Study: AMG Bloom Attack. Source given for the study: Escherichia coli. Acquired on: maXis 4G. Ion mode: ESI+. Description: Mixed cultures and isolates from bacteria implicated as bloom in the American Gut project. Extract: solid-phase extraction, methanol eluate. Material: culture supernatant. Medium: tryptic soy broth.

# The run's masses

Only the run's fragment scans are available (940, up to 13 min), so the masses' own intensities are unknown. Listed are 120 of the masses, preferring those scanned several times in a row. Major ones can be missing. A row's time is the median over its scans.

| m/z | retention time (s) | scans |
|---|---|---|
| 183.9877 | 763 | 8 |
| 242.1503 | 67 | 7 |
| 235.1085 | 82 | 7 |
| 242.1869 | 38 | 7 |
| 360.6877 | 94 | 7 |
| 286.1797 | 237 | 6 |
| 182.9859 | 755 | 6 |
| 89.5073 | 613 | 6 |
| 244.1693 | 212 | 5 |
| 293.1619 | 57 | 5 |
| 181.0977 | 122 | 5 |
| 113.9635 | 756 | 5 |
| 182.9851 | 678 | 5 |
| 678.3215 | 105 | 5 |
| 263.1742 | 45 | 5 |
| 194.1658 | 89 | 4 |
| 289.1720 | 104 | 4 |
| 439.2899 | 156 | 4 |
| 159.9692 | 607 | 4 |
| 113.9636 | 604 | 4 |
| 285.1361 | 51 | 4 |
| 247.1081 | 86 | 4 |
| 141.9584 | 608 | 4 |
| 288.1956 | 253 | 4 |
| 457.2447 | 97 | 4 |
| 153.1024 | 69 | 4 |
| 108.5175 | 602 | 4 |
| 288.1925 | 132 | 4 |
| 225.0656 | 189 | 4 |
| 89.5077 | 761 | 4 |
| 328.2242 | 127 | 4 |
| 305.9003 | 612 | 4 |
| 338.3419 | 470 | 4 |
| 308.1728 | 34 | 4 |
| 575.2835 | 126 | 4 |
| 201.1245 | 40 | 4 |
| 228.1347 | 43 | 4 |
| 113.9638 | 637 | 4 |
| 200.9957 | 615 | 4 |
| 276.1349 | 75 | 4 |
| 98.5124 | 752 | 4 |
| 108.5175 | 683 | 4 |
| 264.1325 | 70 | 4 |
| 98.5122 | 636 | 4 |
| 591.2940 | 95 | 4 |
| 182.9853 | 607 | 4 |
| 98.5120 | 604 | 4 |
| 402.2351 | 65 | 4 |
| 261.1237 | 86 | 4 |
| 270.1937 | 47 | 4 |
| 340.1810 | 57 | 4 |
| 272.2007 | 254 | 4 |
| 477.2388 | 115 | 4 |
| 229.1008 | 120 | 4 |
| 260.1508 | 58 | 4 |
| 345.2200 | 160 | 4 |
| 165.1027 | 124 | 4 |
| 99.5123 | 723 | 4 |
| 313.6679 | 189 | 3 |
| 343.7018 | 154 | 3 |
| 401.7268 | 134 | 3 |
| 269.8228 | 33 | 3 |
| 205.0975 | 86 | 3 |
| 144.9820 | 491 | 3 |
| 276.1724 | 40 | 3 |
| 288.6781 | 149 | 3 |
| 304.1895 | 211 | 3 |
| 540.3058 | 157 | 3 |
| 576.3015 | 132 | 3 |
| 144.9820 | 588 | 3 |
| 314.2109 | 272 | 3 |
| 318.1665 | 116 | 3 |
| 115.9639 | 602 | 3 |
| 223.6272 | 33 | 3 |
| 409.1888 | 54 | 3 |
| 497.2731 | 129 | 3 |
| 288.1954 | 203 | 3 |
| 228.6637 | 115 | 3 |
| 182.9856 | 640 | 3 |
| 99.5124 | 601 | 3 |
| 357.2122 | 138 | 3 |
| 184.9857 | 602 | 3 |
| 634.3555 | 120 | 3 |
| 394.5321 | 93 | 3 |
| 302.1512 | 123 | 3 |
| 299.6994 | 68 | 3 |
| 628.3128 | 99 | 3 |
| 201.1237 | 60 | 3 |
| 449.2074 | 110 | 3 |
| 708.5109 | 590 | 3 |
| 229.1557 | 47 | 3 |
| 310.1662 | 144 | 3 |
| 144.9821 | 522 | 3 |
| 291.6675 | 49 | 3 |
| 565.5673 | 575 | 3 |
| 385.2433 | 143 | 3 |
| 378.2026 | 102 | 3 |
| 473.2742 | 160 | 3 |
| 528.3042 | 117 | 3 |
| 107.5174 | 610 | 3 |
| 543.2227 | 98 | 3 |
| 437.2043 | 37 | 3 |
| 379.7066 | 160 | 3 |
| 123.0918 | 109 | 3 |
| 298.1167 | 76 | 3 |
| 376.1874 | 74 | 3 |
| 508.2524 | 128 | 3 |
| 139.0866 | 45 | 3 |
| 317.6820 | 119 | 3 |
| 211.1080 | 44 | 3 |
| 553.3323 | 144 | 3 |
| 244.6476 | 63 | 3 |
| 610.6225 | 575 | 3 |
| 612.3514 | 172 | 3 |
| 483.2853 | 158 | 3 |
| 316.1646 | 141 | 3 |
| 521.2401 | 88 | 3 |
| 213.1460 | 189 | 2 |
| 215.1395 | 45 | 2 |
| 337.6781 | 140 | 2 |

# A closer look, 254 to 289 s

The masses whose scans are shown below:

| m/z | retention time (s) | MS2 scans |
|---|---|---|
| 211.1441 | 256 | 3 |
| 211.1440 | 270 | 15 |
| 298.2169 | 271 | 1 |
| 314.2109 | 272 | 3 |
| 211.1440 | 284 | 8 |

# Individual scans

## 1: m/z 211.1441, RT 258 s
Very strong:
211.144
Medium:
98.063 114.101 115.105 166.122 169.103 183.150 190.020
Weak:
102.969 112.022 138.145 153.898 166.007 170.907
The ion is C11H19N2O2+. A better scan would help confirm this.

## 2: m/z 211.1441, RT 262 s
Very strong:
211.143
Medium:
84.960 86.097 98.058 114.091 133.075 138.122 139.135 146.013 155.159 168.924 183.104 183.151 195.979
Tentatively Cyclo(proline-leucine), CC(C)CC1NC(=O)C2CCCN2C1=O or a related isomer (C11H18N2O2, [M+H]+).

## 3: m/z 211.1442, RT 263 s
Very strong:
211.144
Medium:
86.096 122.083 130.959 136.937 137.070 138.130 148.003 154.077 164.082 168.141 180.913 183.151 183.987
C11H19N2O2+; most likely C11H18N2O2 as [M+H]+. No structure assigned.

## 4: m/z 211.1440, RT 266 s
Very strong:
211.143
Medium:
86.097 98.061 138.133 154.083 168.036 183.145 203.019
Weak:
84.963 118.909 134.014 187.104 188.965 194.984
C11H19N2O2+; most likely C11H18N2O2 as [M+H]+. No structure assigned.

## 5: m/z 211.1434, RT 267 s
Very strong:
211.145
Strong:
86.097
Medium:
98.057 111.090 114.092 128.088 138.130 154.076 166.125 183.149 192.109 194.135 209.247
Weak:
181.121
Tentatively Cyclo(proline-leucine), CC(C)CC1NC(=O)C2CCCN2C1=O or a related isomer (C11H18N2O2, [M+H]+).

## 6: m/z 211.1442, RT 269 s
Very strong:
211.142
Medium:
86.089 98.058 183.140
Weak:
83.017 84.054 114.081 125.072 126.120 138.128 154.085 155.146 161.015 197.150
The ion is C11H19N2O2+. A better scan would help confirm this.

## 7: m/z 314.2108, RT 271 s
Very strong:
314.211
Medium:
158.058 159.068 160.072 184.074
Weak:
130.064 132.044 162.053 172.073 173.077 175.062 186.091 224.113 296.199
Losses from the precursor: H2O to 296.199. Ranked ion formulas (unconfirmed): C20H28NO2+, score 0.90. Top candidate: [M+H]+ of C20H27NO2. Under C20H28NO2+: fragments: 296.199 C20H26NO+, 186.091 C12H12NO+, 162.053 C9H8NO2+, 158.058 C10H8NO+, 132.044 C8H6NO+, 130.064 C9H8N+.

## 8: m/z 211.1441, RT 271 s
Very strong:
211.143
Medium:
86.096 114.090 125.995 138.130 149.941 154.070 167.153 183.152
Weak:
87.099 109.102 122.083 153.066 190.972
C11H19N2O2+; most likely C11H18N2O2 as [M+H]+. No structure assigned.

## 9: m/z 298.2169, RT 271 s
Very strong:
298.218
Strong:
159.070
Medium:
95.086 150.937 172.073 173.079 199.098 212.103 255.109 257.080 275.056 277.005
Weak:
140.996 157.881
C20H28NO+; most likely C20H27NO as [M+H]+. No structure assigned.

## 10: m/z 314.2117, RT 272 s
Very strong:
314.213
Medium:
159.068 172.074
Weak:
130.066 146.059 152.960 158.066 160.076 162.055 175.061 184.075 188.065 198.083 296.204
C20H28NO2+; most likely C20H27NO2 as [M+H]+. No structure assigned. (p = 0.82). Class: Quinolines and derivatives.
Annotated peaks: 130.066 C9H8N+ (loss of C11H20O2); 146.059 C9H8NO+ (loss of C11H20O); 160.076 C10H10NO+ (loss of C10H18O); 162.055 C9H8NO2+ (loss of C11H20); 172.074 C11H10NO+ (loss of C9H18O); 184.075 C12H10NO+ (loss of C8H18O); 314.213 precursor

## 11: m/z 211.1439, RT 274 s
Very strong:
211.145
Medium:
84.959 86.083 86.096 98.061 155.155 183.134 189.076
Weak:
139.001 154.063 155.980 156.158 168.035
C11H19N2O2+; most likely C11H18N2O2 as [M+H]+. No structure assigned. (p = 0.80). Class: Carboxylic acids and derivatives. A better scan would help confirm this.
Candidates for C11H18N2O2 [M+H]+, with the chance of each: 28% Cyclo(proline-leucine), CC(C)CC1NC(=O)C2CCCN2C1=O; 4% CCCCC1NC(=O)C2CCCN2C1=O; 68% other
Annotated peaks: 86.096 C5H12N+ (loss of C6H7NO2); 98.061 C5H8NO+ (loss of C6H11NO); 155.155 C9H19N2+ (loss of C2O2); 211.145 precursor

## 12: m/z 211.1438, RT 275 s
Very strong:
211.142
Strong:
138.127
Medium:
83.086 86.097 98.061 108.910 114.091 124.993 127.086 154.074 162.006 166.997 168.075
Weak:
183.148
Tentatively Cyclo(proline-leucine), CC(C)CC1NC(=O)C2CCCN2C1=O or a related isomer (C11H18N2O2, [M+H]+). (p = 0.65).
Candidates for C11H18N2O2 [M+H]+, with the chance of each: 43% Cyclo(proline-leucine), CC(C)CC1NC(=O)C2CCCN2C1=O; 6% CCCCC1NC(=O)C2CCCN2C1=O; 51% other
Annotated peaks: 83.086 C6H11+ (loss of C5H8N2O2); 86.097 C5H12N+ (loss of C6H7NO2); 98.061 C5H8NO+ (loss of C6H11NO); 114.091 C6H12NO+ (loss of C5H7NO); 127.086 C6H11N2O+ (loss of C5H8O); 138.127 C9H16N+ (loss of C2H3NO2); 183.148 C10H19N2O+ (loss of CO); 211.142 precursor

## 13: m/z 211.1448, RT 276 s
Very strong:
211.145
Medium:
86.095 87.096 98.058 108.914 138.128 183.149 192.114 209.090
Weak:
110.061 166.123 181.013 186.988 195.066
C11H19N2O2+; most likely C11H18N2O2 as [M+H]+. No structure assigned.

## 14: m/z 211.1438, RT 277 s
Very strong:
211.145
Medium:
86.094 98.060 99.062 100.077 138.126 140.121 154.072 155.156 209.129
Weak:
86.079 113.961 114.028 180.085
Tentative composition C11H19N2O2+.

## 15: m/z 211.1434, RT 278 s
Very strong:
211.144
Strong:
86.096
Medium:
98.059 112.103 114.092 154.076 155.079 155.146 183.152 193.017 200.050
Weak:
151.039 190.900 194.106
Tentatively Cyclo(proline-leucine), CC(C)CC1NC(=O)C2CCCN2C1=O or a related isomer (C11H18N2O2, [M+H]+).

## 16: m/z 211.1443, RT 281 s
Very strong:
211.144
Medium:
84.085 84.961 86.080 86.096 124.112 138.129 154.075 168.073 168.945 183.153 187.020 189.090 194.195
Tentative composition C11H19N2O2+.

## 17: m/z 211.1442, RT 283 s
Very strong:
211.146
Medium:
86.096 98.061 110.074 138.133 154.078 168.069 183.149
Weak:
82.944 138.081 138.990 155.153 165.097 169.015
C11H19N2O2+; most likely C11H18N2O2 as [M+H]+. No structure assigned.

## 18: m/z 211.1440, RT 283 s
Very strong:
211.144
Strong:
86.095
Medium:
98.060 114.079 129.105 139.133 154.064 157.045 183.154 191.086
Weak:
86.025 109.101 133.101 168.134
Tentative composition C11H19N2O2+. (p = 0.65).
Annotated peaks: 86.025 C3H4NO2+ (loss of C8H15N); 86.095 C5H12N+ (loss of C6H7NO2); 98.060 C5H8NO+ (loss of C6H11NO); 109.101 C8H13+ (loss of C3H6N2O2); 133.101 C10H13+ (loss of CH6N2O2); 211.144 precursor

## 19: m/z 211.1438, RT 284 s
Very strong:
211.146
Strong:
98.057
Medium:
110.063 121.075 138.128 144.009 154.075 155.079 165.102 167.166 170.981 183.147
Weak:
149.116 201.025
Losses from the precursor: CO to 183.147, C2H6O to 165.102. Low-mass fragments fit 138.128 C9H16N+.

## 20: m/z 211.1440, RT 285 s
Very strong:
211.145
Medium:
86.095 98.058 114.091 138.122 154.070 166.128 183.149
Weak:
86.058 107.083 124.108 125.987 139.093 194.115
Tentatively Cyclo(proline-leucine), CC(C)CC1NC(=O)C2CCCN2C1=O or a related isomer (C11H18N2O2, [M+H]+).

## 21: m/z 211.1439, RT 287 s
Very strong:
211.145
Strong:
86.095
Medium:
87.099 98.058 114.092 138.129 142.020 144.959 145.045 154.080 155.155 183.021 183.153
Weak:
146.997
Tentatively Cyclo(proline-leucine), CC(C)CC1NC(=O)C2CCCN2C1=O or a related isomer (C11H18N2O2, [M+H]+). (p = 0.63). Class: Carboxylic acids and derivatives.
Candidates for C11H18N2O2 [M+H]+, with the chance of each: 43% Cyclo(proline-leucine), CC(C)CC1NC(=O)C2CCCN2C1=O; 7% CCCCC1NC(=O)C2CCCN2C1=O; 50% other
Annotated peaks: 86.095 C5H12N+ (loss of C6H7NO2); 98.058 C5H8NO+ (loss of C6H11NO); 114.092 C6H12NO+ (loss of C5H7NO); 138.129 C9H16N+ (loss of C2H3NO2); 155.155 C9H19N2+ (loss of C2O2); 211.145 precursor

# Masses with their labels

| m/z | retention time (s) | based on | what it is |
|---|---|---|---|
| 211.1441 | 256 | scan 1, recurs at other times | probably C11H19N2O2+ (perhaps background, or a peak's tail) |
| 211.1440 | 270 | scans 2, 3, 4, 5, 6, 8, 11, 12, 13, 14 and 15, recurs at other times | tentatively Cyclo(proline-leucine) or an isomer, C11H18N2O2 [M+H]+ (perhaps background, or a peak's tail) |
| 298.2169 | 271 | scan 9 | probably C20H27NO [M+H]+ |
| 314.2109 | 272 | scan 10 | probably C20H27NO2 [M+H]+ |
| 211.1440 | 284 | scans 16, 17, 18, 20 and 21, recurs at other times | tentatively Cyclo(proline-leucine) or an isomer, C11H18N2O2 [M+H]+ (perhaps background, or a peak's tail) |